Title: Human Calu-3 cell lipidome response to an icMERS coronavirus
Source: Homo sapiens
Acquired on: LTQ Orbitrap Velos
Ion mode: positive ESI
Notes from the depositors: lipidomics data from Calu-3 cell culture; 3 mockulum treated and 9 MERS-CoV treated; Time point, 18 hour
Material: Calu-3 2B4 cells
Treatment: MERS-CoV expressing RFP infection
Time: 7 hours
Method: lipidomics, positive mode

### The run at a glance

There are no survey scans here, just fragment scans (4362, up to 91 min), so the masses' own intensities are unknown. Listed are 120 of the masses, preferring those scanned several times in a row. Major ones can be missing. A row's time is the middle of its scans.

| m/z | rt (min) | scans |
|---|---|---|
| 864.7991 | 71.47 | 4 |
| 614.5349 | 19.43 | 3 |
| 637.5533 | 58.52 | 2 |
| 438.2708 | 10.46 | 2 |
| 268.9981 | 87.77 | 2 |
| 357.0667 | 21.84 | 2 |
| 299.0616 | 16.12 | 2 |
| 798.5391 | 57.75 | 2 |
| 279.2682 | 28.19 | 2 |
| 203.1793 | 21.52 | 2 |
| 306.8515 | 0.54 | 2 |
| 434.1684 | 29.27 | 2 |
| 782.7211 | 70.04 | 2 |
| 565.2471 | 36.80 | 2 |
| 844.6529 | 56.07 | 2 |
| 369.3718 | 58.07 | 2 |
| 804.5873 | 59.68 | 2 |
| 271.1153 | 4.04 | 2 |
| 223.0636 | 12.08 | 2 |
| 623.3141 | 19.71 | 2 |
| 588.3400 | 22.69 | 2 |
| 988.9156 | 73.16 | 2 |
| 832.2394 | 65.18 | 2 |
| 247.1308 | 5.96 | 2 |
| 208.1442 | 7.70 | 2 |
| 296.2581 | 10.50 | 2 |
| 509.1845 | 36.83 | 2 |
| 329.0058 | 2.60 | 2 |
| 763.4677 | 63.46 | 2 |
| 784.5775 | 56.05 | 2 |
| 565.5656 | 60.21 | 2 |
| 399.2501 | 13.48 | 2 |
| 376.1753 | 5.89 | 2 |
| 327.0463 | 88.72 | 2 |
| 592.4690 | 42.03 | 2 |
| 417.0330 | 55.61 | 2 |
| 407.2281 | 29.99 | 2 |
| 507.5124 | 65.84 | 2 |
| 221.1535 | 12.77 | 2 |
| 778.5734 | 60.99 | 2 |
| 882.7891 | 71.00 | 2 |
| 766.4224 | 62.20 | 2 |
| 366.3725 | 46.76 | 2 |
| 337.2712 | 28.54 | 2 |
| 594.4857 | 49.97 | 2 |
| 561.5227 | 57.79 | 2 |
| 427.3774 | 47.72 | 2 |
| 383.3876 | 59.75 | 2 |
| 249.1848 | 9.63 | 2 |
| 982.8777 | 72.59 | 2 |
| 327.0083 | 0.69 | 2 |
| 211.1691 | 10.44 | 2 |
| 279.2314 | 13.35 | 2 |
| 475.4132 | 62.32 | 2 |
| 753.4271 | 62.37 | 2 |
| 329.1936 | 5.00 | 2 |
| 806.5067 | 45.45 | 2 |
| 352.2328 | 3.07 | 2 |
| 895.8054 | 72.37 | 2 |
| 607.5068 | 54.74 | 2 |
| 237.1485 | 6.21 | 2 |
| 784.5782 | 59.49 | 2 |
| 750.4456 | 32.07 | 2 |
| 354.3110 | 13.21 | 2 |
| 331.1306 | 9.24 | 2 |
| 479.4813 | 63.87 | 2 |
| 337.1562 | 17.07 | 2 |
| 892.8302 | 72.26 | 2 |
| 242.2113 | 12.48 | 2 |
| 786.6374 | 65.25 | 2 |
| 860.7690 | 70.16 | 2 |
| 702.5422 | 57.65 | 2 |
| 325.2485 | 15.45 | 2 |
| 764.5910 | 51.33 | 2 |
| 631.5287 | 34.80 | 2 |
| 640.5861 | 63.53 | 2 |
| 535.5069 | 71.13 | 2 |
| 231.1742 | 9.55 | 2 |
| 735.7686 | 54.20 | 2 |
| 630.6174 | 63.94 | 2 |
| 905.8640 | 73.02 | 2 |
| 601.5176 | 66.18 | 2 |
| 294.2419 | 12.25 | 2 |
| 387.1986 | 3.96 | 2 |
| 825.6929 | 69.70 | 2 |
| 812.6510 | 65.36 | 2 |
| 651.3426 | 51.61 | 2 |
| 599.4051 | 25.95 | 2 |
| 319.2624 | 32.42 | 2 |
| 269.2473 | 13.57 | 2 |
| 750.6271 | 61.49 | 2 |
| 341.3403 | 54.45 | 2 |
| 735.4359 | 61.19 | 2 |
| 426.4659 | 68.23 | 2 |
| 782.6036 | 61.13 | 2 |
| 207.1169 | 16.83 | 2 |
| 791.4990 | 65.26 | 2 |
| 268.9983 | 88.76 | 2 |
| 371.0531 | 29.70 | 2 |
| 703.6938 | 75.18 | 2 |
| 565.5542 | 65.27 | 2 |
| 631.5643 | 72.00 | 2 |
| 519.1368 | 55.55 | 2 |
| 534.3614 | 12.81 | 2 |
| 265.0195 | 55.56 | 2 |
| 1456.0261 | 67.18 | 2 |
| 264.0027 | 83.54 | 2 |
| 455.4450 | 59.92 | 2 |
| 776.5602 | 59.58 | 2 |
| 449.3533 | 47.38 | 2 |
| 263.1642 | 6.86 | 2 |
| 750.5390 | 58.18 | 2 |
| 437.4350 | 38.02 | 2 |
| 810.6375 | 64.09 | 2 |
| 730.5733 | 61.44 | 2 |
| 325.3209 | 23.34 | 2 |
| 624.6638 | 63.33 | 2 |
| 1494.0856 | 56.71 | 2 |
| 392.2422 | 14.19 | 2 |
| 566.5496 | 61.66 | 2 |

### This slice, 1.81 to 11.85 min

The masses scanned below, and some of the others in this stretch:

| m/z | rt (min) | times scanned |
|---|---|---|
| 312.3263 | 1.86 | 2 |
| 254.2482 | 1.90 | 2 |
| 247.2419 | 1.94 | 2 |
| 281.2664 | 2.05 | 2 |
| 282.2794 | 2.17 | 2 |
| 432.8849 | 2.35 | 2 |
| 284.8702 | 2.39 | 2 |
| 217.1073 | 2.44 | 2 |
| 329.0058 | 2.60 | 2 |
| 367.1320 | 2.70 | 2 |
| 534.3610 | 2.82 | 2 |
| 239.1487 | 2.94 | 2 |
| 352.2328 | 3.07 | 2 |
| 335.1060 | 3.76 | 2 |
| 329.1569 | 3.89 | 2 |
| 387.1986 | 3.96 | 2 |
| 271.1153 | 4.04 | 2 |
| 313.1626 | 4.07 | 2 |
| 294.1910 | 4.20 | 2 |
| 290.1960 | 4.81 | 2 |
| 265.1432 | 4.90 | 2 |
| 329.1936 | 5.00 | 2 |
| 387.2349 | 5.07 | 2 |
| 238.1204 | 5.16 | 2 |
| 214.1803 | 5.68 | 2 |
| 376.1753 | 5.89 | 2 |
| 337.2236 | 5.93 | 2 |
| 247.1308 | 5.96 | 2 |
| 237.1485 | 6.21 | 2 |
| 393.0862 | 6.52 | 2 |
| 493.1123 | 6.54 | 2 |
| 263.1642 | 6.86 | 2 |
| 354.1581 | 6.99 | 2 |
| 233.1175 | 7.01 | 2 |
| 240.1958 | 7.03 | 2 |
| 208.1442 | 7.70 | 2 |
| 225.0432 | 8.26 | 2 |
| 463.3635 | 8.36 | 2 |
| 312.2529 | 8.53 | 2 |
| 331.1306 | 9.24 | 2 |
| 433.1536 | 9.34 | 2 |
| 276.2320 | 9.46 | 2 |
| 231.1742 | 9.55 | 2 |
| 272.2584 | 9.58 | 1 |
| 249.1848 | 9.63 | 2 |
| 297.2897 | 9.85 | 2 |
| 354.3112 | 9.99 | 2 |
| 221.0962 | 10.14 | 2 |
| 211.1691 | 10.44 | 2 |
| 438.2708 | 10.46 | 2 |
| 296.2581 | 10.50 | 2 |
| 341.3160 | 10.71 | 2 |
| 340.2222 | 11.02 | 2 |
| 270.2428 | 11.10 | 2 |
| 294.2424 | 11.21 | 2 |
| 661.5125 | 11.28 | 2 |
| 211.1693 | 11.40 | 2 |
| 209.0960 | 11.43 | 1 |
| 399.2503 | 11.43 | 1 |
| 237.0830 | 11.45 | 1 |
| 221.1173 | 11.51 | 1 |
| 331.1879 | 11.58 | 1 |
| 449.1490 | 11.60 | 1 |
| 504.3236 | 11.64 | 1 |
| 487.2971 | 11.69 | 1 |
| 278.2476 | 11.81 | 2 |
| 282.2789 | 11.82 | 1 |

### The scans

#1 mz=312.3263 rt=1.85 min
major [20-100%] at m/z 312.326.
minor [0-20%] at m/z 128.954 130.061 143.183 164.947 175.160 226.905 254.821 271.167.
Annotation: The ion is C20H42NO+. This scan alone may not settle the call.

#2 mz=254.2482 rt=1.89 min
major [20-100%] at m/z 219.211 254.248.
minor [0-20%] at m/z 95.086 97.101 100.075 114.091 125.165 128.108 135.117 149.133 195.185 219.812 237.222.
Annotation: Ion C16H32NO+, likely [M+H]+ of C16H31NO; structure open. (p = 0.85).
Peaks:
- 254.248 C16H32NO+ precursor
- 237.222 C16H29O+
- 219.211 C16H27+
- 135.117 C10H15+
- 114.091 C6H12NO+
- 100.075 C5H10NO+
- 97.101 C7H13+
- 95.086 C7H11+

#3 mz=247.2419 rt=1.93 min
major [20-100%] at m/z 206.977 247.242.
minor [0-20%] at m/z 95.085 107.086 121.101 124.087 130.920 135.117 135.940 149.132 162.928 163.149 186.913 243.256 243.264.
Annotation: The ion is C18H31+. This ion alone may not settle the call.

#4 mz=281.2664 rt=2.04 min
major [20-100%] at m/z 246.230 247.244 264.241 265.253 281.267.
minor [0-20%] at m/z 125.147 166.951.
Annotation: Ion formula probably C18H34NO+. The selected precursor is its M+1 isotope peak.

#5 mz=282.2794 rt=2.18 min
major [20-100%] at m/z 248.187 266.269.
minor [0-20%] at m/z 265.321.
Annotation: Ion formula probably C18H36NO+. This scan alone may not settle the call. Some main peaks are unassigned, so the spectrum may be mixed.

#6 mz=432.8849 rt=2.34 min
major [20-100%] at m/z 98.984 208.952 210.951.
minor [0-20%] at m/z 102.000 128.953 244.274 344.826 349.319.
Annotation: Likely inorganic or metal-containing ion. (p = 0.80)

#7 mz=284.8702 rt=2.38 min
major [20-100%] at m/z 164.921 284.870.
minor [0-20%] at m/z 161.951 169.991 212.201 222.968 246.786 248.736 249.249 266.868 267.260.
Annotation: Likely inorganic or metal-containing ion. (p = 0.80)

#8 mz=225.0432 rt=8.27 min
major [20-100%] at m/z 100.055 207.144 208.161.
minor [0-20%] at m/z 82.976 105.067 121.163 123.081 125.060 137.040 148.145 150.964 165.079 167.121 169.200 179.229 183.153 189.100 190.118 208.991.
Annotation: Unknown.

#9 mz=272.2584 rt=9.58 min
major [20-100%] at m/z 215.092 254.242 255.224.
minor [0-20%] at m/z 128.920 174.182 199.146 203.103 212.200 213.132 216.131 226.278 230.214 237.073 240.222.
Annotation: Ion formula probably C16H34NO2+. Some main peaks are unassigned, so the spectrum may be mixed.

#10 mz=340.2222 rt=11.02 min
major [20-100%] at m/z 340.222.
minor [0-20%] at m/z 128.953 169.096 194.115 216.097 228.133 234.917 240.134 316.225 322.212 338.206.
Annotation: Mass differences fit H2O to 322.212. Ranked ion formulas (unconfirmed): C17H30N3O4+ 0.91. Top candidate: [M+H]+ of C17H29N3O4. If C17H30N3O4+: assigned product ions: 322.212 C17H28N3O3+, 240.134 C11H18N3O3+.

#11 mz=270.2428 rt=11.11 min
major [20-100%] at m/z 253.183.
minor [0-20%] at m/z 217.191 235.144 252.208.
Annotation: Ion formula probably C16H32NO2+. Some main peaks are unassigned, so the spectrum may be mixed.

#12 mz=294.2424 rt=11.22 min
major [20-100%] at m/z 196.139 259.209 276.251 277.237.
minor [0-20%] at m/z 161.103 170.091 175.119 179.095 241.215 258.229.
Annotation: The ion is C18H32NO2+. This scan alone may not settle the call.

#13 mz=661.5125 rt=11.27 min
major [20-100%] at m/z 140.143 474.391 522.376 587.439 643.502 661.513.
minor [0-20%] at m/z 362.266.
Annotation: Mass differences fit H2O to 643.502. Low-mass fragments fit 140.143 C9H18N+.

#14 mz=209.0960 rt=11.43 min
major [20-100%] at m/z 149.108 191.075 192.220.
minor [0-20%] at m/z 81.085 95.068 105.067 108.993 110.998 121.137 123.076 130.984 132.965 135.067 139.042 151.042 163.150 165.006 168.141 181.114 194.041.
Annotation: The ion is C15H13O+. This scan alone may not settle the call. Some main peaks are unassigned, so the spectrum may be mixed.

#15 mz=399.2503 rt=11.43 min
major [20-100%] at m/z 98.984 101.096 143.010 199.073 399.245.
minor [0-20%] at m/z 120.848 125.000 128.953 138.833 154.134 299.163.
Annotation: Likely Tri(butoxyethyl)phosphate, CCCCOCCOP(=O)(OCCOCCCC)OCCOCCCC (C18H39O7P, [M+H]+). (p = 0.88). Class: Organic phosphoric acids and derivatives.
Chance of each structure for C18H39O7P [M+H]+:
- 0.88 Tri(butoxyethyl)phosphate, CCCCOCCOP(=O)(OCCOCCCC)OCCOCCCC
- 0.12 something else
Peaks:
- 199.073 C6H16O5P+
- 143.010 C2H8O5P+
- 125.000 C2H6O4P+
- 101.096 C6H13O+
- 98.984 H4O4P+

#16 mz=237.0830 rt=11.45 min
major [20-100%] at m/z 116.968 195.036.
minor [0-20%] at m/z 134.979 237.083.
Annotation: Likely inorganic or metal-containing ion. (p = 0.93)

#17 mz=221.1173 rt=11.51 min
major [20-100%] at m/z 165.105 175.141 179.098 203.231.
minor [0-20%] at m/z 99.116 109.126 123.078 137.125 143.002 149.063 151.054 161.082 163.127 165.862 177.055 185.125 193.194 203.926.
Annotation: Ion formula probably C13H17O3+. This scan alone may not settle the call. Some main peaks are unassigned, so the spectrum may be mixed.

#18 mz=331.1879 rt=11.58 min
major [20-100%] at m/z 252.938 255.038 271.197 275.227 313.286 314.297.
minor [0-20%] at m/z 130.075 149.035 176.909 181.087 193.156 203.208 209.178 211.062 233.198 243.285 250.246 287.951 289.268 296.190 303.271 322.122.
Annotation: Ion formula probably C18H28NaO4+. Some main peaks are unassigned, so the spectrum may be mixed.

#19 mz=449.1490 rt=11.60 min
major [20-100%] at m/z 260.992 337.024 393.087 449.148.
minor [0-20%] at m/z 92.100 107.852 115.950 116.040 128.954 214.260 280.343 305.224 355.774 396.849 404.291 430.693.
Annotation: Mass differences fit C4H8 to 393.087. Ranked ion formulas (unconfirmed): C20H25N4O6S+ 0.08.

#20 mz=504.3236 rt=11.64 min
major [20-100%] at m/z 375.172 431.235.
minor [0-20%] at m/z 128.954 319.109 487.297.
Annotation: Ion formula probably C29H47NO4P+. (p = 0.59).
Chance of each structure for C29H43O4P [M+NH4]+:
- 0.47 CC(C)(C)c1cc2c(c(C(C)(C)C)c1)OP(=O)(O)Oc1c(cc(C(C)(C)C)cc1C(C)(C)C)C2
- 0.53 something else
Peaks:
- 487.297 C29H44O4P+
- 431.235 C25H36O4P+
- 375.172 C21H28O4P+
- 319.109 C17H20O4P+

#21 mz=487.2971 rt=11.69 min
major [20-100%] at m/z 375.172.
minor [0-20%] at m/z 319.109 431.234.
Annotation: [M+H]+ of C29H43O4P; best candidate, uncertain: CC(C)(C)c1cc2c(c(C(C)(C)C)c1)OP(=O)(O)Oc1c(cc(C(C)(C)C)cc1C(C)(C)C)C2. (p = 0.53). Class: Organic phosphoric acids and derivatives.
Chance of each structure for C29H43O4P [M+H]+:
- 0.53 CC(C)(C)c1cc2c(c(C(C)(C)C)c1)OP(=O)(O)Oc1c(cc(C(C)(C)C)cc1C(C)(C)C)C2
- 0.04 CC(C)(C)c1ccc2c(C(C)(C)C)c1Cc1c(C(C)(C)C)ccc(c1C(C)(C)C)OP(=O)(O)O2
- 0.04 COP1(=O)Oc2c(cc(C(C)(C)C)cc2C(C)(C)C)-c2cc(C(C)(C)C)cc(C(C)(C)C)c2O1
- 0.04 CC(C)(C)c1cc2c(c(C(C)(C)C)c1)Cc1c(cc(C(C)(C)C)cc1C(C)(C)C)OP(=O)(O)O2
- 0.35 something else
Peaks:
- 431.234 C25H36O4P+
- 375.172 C21H28O4P+
- 319.109 C17H20O4P+

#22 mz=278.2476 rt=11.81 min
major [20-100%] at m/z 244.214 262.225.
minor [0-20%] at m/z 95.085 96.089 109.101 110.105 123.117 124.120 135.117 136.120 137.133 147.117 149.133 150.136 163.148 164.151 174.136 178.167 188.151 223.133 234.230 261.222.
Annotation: The ion is C18H32NO+. This scan alone may not settle the call. Some main peaks are unassigned, so the spectrum may be mixed.

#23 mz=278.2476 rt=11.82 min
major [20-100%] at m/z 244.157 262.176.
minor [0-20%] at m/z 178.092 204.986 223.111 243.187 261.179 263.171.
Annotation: The ion is C18H32NO+. This scan alone may not settle the call. Some main peaks are unassigned, so the spectrum may be mixed.

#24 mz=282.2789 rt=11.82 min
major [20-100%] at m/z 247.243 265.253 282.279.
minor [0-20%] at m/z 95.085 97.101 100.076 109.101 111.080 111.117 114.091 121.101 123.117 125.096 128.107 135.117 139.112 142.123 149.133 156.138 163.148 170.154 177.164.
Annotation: A weak lead: FA 18:1 amide, C18H35NO, [M+H]+. (p = 0.61).
Peaks:
- 282.279 C18H36NO+ precursor
- 265.253 C18H33O+
- 247.243 C18H31+
- 170.154 C10H20NO+
- 156.138 C9H18NO+
- 149.133 C11H17+
- 142.123 C8H16NO+
- 139.112 C9H15O+
- 135.117 C10H15+
- 128.107 C7H14NO+
- 125.096 C8H13O+
- 123.117 C9H15+
- 121.101 C9H13+
- 114.091 C6H12NO+
- 111.117 C8H15+
- 111.080 C7H11O+
- 109.101 C8H13+
- 100.076 C5H10NO+
- 97.101 C7H13+
- 95.085 C7H11+

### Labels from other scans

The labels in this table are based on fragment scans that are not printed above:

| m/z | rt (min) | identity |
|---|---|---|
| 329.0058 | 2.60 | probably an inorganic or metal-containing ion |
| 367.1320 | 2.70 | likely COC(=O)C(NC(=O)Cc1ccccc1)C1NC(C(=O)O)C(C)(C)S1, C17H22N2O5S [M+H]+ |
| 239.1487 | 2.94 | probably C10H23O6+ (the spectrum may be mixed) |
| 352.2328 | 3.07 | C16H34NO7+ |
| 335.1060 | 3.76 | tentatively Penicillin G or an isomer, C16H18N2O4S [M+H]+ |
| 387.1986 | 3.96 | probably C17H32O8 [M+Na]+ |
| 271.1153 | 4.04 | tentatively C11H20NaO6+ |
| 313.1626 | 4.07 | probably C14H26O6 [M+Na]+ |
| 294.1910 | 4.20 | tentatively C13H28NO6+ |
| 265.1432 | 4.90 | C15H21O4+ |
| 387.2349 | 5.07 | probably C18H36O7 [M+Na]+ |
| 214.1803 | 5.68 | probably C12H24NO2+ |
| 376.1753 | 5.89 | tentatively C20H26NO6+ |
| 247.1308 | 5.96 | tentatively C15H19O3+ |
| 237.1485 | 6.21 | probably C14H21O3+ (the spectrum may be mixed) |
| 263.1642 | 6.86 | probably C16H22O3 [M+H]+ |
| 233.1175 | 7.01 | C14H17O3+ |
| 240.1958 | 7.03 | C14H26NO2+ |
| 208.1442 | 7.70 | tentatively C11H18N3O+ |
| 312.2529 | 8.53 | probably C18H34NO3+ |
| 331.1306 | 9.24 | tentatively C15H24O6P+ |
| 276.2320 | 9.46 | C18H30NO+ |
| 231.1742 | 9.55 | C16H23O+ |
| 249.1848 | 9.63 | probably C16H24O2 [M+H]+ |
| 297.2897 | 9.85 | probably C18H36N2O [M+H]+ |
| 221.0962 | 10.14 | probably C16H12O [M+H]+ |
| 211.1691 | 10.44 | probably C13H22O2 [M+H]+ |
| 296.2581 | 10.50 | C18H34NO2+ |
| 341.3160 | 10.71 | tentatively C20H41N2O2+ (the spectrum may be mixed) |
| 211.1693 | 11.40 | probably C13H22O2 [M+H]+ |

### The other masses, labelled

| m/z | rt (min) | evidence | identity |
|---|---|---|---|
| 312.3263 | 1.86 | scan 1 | probably C20H42NO+ |
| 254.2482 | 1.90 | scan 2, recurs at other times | probably C16H31NO [M+H]+ (perhaps background, or a peak's tail) |
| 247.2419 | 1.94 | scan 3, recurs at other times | probably C18H31+ (perhaps background, or a peak's tail) |
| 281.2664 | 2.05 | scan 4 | perhaps an isotope peak of C18H34NO+ |
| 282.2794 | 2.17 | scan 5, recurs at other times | tentatively C18H36NO+ (the spectrum may be mixed) (perhaps background, or a peak's tail) |
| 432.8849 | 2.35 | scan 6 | probably an inorganic or metal-containing ion |
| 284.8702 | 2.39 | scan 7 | probably an inorganic or metal-containing ion |
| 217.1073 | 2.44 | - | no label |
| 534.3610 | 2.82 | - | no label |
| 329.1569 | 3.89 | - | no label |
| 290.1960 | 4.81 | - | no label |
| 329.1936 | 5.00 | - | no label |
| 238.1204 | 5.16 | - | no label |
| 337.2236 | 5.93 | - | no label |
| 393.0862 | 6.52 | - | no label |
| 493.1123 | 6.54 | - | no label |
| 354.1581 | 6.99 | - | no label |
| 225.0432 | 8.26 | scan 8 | no label |
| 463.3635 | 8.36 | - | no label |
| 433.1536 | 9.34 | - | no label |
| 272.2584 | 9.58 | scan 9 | tentatively C16H34NO2+ (the spectrum may be mixed) |
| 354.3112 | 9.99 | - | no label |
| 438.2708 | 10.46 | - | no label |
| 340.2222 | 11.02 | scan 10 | no label |
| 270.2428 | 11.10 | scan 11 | tentatively C16H32NO2+ (the spectrum may be mixed) |
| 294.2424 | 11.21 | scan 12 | probably C18H32NO2+ |
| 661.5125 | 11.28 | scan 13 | no label |
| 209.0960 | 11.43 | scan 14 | probably C15H13O+ (the spectrum may be mixed) |
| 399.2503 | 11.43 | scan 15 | likely Tri(butoxyethyl)phosphate, C18H39O7P [M+H]+, usually a lab contaminant |
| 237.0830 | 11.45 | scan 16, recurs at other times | probably an inorganic or metal-containing ion (perhaps background, or a peak's tail) |
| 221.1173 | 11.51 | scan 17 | tentatively C13H17O3+ (the spectrum may be mixed) |
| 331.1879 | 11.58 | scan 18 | tentatively C18H28NaO4+ (the spectrum may be mixed) |
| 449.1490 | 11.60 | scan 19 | no label |
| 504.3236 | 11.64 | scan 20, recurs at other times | tentatively C29H47NO4P+ (perhaps background, or a peak's tail) |
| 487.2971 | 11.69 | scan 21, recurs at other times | tentatively CC(C)(C)c1cc2c(c(C(C)(C)C)c1)OP(=O)(O)Oc1c(cc(C(C)(C)C)cc1C(C)(C)C)C2, C29H43O4P [M+H]+, usually a lab contaminant (perhaps background, or a peak's tail) |
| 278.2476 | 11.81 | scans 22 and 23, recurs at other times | probably C18H32NO+ (the spectrum may be mixed) (perhaps background, or a peak's tail) |
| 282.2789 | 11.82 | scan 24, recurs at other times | tentatively FA 18:1 amide, C18H35NO [M+H]+, usually a lab contaminant (perhaps background, or a peak's tail) |